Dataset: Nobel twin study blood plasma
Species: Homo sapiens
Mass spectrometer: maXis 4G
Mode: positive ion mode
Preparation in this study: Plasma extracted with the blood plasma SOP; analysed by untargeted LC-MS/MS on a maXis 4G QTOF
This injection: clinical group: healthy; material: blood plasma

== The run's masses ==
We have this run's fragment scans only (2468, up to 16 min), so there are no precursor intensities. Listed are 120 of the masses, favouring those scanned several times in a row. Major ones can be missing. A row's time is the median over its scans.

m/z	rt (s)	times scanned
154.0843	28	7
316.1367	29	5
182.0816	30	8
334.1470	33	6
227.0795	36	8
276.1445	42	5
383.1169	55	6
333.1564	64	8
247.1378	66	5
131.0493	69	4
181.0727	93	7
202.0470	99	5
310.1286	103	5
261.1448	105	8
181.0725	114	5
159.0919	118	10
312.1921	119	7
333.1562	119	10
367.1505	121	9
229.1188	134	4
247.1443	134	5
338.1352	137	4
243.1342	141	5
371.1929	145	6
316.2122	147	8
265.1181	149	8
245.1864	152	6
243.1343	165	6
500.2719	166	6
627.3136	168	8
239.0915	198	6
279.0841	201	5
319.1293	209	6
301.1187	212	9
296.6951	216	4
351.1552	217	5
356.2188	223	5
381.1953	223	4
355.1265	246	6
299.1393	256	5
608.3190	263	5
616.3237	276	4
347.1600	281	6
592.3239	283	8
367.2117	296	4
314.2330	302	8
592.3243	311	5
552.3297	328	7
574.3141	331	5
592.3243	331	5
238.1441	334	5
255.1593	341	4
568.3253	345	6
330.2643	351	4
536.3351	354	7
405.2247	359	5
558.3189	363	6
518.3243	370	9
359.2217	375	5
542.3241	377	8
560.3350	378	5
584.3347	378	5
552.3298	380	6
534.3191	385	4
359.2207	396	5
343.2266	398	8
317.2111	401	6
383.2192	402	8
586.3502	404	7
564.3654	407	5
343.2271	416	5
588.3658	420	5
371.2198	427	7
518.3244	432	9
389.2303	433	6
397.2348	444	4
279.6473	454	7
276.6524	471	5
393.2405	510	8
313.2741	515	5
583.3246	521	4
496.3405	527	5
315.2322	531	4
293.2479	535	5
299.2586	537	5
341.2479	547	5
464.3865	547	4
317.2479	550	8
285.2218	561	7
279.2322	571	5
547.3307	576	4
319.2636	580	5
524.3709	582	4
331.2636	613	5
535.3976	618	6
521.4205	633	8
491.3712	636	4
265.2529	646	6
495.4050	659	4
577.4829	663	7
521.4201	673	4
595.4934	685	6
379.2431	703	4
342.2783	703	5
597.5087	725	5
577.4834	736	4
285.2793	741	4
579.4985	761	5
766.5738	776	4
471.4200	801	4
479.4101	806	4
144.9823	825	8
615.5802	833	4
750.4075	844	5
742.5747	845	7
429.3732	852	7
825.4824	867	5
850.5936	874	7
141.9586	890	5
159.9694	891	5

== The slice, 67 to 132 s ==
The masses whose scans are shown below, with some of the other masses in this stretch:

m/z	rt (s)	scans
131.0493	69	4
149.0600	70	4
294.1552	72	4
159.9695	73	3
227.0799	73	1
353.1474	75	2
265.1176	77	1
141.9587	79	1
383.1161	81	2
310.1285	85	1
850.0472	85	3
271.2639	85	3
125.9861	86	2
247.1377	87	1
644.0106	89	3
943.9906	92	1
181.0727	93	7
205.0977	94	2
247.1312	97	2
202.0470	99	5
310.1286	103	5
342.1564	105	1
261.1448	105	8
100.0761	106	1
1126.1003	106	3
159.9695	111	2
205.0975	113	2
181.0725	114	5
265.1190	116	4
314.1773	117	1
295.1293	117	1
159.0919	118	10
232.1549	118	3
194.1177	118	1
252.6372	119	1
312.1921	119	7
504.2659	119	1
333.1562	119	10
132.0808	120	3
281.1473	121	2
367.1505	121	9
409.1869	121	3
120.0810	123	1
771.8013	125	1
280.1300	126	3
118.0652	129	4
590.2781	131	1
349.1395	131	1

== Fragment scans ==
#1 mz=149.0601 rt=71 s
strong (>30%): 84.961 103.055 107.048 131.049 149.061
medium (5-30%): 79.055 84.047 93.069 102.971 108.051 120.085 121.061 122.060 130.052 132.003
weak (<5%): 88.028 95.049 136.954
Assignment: C9H9O2+; most likely C9H8O2 as [M+H]+. No structure assigned. (p = 0.95).
Peaks: 79.055 C6H7+ (C3H2O2 lost) | 93.069 C7H9+ (C2O2 lost) | 95.049 C6H7O+ (C3H2O lost) | 103.055 C8H7+ (CH2O2 lost) | 107.048 C7H7O+ (C2H2O lost) | 131.049 C9H7O+ (H2O lost) | 149.061 precursor

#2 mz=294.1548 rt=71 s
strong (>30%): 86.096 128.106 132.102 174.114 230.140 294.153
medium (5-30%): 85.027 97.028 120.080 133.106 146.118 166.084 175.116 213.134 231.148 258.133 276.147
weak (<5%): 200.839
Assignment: The ion is C12H24NO7+. This scan alone may not settle the call.

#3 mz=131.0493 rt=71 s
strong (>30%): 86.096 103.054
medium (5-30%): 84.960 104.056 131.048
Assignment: Elutes with scan 1, and together they fit one molecule, C9H8O2, as [M+H]+ there and [M+H-H2O]+ here. Without that clue: Mass differences fit CO to 103.054. By mass alone: 103.054 C8H7+. No formula scored well. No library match.

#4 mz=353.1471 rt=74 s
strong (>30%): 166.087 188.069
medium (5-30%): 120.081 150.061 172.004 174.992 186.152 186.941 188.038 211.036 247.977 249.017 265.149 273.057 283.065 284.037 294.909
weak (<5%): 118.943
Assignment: Best ion formula, uncertain: C18H22N2NaO4+. (p = 0.64).
Peaks: 120.081 C8H10N+ | 166.087 C9H12NO2+ | 188.069 C9H11NNaO2+ | 211.036 C11H8NaO3+

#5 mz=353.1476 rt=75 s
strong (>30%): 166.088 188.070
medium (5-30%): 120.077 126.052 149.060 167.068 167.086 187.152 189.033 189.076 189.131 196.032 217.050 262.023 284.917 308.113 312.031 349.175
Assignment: The ion is C18H22N2NaO4+. (p = 0.95).
Peaks: 126.052 C4H9NNaO2+ | 149.060 C9H9O2+ | 167.068 C7H12NaO3+ | 167.086 C13H11+ | 188.070 C11H10NO2+ | 217.050 C12H9O4+

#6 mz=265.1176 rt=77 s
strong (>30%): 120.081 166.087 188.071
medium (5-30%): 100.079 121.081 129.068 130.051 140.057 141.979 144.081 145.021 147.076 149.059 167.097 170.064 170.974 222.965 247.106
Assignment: Mass differences fit H2O to 247.106. By mass alone: 166.087 C9H12NO2+, 147.076 C5H11N2O3+, 144.081 C10H10N+, 120.081 C8H10N+. Possible markers: 120.081 (phenylalanine immonium). Formula candidates: C13H17N2O4+ 0.33. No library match.

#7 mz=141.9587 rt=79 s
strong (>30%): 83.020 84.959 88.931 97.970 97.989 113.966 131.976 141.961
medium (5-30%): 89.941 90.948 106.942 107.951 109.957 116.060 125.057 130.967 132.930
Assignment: Likely inorganic or metal-containing ion. (p = 0.65)

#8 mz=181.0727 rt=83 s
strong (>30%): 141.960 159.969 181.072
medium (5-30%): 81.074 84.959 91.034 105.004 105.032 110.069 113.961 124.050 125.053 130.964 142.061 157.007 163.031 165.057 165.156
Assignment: The ion is C7H9N4O2+. This scan alone may not settle the call.

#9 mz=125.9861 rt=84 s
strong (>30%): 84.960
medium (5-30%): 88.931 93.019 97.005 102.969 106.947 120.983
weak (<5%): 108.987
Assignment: Likely inorganic or metal-containing ion. (p = 0.80)

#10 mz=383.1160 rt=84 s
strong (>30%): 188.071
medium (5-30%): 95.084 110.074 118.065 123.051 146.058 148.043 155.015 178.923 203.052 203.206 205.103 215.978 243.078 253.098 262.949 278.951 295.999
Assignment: Mass differences fit C6H12O6 to 203.052. By mass alone: 118.065 C8H8N+. Formula candidates: C18H21ClFN2O4+ 0.18. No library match.

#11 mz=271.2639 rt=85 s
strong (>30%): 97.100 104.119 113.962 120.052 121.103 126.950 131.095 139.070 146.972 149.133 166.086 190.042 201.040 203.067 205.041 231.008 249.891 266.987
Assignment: No formula scored well. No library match.

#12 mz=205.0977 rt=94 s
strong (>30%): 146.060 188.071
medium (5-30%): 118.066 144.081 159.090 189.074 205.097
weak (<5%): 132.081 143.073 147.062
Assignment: Putatively Tryptophan (C11H12N2O2, [M+H]+): c12ccccc1c(CC(N)C(=O)O)c[nH]2 The spectrum does not separate it from O=C(O)CNCc1c[nH]c2ccccc12. Compound class: Indoles and derivatives.
Peaks: 118.066 C8H8N+ (C3H5NO2 lost) | 132.081 C9H10N+ (C2H3NO2 lost) | 144.081 C10H10N+ (CH3NO2 lost) | 146.060 C9H8NO+ (C2H5NO lost) | 188.071 C11H10NO2+ (NH3 lost) | 205.097 precursor

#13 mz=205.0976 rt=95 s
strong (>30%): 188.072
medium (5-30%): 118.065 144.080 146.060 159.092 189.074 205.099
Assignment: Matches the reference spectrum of Tryptophan. Formula C11H12N2O2, ion [M+H]+, structure NC(Cc1c[nH]c2ccccc12)C(=O)O. The isomer O=C(O)CNCc1c[nH]c2ccccc12 fits about as well. (Organoheterocyclic compounds > Indoles and derivatives).
Peaks: 118.065 C8H8N+ (C3H5NO2 lost) | 144.080 C10H10N+ (CH3NO2 lost) | 146.060 C9H8NO+ (C2H5NO lost) | 159.092 C10H11N2+ (CH2O2 lost) | 205.099 precursor

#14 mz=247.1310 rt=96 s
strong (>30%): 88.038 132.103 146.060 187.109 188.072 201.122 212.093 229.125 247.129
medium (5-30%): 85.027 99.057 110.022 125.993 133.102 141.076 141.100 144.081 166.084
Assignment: No formula scored well. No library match.

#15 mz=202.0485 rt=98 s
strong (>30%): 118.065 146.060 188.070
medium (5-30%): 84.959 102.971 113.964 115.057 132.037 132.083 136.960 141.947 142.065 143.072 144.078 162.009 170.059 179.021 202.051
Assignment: Best ion formula, uncertain: C9H9NNaO3+. Another ion of the same compound would help confirm this. Some main peaks are unassigned, so the spectrum may be mixed.

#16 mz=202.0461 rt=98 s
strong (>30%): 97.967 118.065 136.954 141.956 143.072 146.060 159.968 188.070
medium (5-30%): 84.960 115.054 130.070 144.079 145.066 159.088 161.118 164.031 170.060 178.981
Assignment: No formula scored well. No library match.

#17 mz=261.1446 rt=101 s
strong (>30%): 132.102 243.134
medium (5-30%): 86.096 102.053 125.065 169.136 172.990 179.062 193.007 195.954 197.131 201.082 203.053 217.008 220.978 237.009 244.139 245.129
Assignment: C11H21N2O5+; most likely C11H20N2O5 as [M+H]+. No structure assigned. (p = 0.95). Likely class: Carboxylic acids and derivatives.
Structure candidates for C11H20N2O5 [M+H]+, most likely first: gamma-Glutamylleucine, CC(C)CC(NC(=O)CCC(N)C(=O)O)C(=O)O 23% | not listed 77%
Peaks: 86.096 C5H12N+ | 132.102 C6H14NO2+ | 243.134 C11H19N2O4+ (H2O lost)

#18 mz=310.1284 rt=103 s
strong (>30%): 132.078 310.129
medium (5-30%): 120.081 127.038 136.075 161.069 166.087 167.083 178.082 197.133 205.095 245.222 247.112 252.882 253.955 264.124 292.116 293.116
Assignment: Best ion formula, uncertain: C15H20NO6+.

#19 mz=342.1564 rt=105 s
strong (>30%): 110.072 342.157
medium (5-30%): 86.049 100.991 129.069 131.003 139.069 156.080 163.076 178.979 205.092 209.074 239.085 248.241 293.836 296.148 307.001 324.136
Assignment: The ion is C17H20N5O3+.

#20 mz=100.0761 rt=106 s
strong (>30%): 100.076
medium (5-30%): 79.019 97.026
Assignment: Best ion formula, uncertain: C5H10NO+. Another ion of the same compound would help confirm this.

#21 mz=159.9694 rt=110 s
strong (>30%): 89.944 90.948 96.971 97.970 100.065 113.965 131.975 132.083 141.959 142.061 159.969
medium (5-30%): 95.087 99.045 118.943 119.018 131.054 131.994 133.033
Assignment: Best ion formula, uncertain: C4H2NO4S+. This scan alone may not settle the call.

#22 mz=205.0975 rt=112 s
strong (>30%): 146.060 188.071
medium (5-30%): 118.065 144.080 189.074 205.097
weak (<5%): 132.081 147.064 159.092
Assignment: Putatively Tryptophan (C11H12N2O2, [M+H]+): NC(Cc1c[nH]c2ccccc12)C(=O)O Ambiguous: O=C(O)CNCc1c[nH]c2ccccc12 fits too. Compound class: Indoles and derivatives.
Peaks: 118.065 C8H8N+ (C3H5NO2 lost) | 132.081 C9H10N+ (C2H3NO2 lost) | 144.080 C10H10N+ (CH3NO2 lost) | 146.060 C9H8NO+ (C2H5NO lost) | 159.092 C10H11N2+ (CH2O2 lost) | 188.071 C11H10NO2+ (NH3 lost) | 205.097 precursor

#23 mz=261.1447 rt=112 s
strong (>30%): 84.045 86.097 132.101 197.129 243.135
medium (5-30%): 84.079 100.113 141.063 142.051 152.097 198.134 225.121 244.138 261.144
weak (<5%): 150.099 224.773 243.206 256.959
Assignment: C11H21N2O5+; most likely C11H20N2O5 as [M+H]+. No structure assigned. (p = 0.94). Likely class: Carboxylic acids and derivatives.
Structure candidates for C11H20N2O5 [M+H]+, most likely first: glutamylisoleucine, CCC(C)C(NC(=O)C(N)CCC(=O)O)C(=O)O 43% | Glu-Leu, CC(C)CC(NC(=O)C(N)CCC(=O)O)C(=O)O 3% | gamma-Glu-Ile, CCC(C)C(NC(=O)CCC(N)C(=O)O)C(=O)O 3% | not listed 51%
Peaks: 84.045 C4H6NO+ | 86.097 C5H12N+ | 132.101 C6H14NO2+ | 197.129 C10H17N2O2+ (CH2O2 + H2O lost) | 243.135 C11H19N2O4+ (H2O lost) | 261.144 precursor

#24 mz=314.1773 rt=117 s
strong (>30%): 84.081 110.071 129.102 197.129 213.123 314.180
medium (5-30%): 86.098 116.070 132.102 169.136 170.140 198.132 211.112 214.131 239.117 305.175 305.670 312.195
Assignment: By mass alone: 170.140 C7H16N5+, 132.102 C6H14NO2+, 110.071 C5H8N3+, 84.081 C5H10N+. Possible markers: 110.071 (histidine immonium), 84.081 (lysine or pipecolate immonium). No formula scored well. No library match.

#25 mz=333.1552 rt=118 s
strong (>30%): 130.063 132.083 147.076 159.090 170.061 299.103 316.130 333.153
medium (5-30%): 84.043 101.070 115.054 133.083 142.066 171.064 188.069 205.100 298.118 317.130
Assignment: Mass differences fit H2O + NH3 to 298.118. By mass alone: 147.076 C5H11N2O3+, 142.066 C10H8N+, 115.054 C9H7+. No formula scored well. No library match.

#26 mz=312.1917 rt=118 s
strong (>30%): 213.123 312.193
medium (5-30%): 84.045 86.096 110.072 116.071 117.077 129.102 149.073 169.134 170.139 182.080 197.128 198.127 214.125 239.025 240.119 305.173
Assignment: [M+H]+ of C15H25N3O4; probably Val-pro-pro, CC(C)C(N)C(=O)N1CCCC1C(=O)N1CCCC1C(=O)O or a near isomer. (p = 0.79).
Peaks: 84.045 C4H6NO+ | 86.096 C5H12N+ | 110.072 C5H8N3+ | 116.071 C5H10NO2+ | 129.102 C6H13N2O+ | 169.134 C9H17N2O+ | 197.128 C10H17N2O2+ | 198.127 C14H16N+ | 213.123 C10H17N2O3+ (C5H9NO lost) | 312.193 precursor

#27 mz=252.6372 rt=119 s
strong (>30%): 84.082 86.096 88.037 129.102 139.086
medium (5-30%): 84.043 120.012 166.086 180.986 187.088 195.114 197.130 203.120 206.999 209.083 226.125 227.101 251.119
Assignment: No formula scored well. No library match.

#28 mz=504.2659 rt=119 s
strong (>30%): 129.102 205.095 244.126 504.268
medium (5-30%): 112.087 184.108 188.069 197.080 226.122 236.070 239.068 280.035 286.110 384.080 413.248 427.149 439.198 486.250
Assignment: By mass alone: 129.102 C6H13N2O+, 112.087 C5H10N3+. No formula scored well. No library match.

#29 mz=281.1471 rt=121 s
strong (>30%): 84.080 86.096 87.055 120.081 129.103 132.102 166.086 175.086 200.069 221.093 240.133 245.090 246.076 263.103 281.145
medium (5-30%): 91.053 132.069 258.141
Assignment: By mass alone: 132.102 C6H14NO2+, 87.055 C3H7N2O+. No formula scored well. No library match.

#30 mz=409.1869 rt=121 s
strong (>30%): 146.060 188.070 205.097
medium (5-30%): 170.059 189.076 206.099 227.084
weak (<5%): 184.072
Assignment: The ion is C22H25N4O4+. (p = 0.99). Likely class: Indoles and derivatives.
Peaks: 146.060 C9H8NO+ | 188.070 C11H10NO2+ | 205.097 C11H13N2O2+

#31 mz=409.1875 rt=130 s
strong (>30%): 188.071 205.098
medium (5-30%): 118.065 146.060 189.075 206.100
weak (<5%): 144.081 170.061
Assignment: The ion is C22H25N4O4+. (p = 0.99). Likely class: Indoles and derivatives.
Peaks: 118.065 C8H8N+ | 144.081 C10H10N+ | 146.060 C9H8NO+ | 170.061 C11H8NO+ | 188.071 C11H10NO2+ | 205.098 C11H13N2O2+

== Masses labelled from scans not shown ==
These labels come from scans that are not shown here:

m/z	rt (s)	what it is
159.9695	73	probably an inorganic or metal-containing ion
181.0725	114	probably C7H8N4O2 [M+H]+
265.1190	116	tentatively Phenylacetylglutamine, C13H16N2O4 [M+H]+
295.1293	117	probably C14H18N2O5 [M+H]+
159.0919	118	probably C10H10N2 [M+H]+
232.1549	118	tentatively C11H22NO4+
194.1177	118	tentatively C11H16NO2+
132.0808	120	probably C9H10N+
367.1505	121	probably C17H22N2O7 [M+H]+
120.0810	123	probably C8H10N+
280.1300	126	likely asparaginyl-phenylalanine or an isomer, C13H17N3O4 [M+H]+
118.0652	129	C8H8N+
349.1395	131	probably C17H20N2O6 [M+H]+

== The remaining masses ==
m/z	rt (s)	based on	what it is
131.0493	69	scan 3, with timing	probably [M+H-H2O]+ of the molecule that gives 149.0600 (C9H8O2)
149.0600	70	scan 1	probably C9H8O2 [M+H]+
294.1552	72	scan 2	probably C12H24NO7+
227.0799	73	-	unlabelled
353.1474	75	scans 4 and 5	tentatively C18H22N2NaO4+
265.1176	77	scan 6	unlabelled
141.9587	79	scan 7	probably an inorganic or metal-containing ion
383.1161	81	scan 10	unlabelled
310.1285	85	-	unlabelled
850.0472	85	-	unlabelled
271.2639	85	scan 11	unlabelled
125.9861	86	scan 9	probably an inorganic or metal-containing ion
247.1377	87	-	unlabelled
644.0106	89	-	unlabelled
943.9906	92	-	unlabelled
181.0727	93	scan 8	probably C7H9N4O2+
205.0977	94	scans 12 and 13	putatively Tryptophan or an isomer, C11H12N2O2 [M+H]+
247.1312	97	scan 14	unlabelled
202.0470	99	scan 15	tentatively C9H9NNaO3+ (the spectrum may be mixed)
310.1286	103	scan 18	tentatively C15H20NO6+
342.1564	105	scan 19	probably C17H20N5O3+
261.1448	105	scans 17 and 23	probably C11H20N2O5 [M+H]+
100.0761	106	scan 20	tentatively C5H10NO+
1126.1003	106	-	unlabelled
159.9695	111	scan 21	tentatively C4H2NO4S+
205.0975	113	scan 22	putatively Tryptophan or an isomer, C11H12N2O2 [M+H]+
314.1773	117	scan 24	unlabelled
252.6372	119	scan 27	unlabelled
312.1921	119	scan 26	likely Val-pro-pro or an isomer, C15H25N3O4 [M+H]+
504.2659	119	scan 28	unlabelled
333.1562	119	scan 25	unlabelled
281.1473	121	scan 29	unlabelled
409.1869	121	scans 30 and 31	C22H25N4O4+
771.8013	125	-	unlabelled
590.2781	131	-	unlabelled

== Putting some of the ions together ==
- At 70 s, 2 masses probably come from one molecule, C9H8O2: 149.0600 [M+H]+ and 131.0493 [M+H-H2O]+.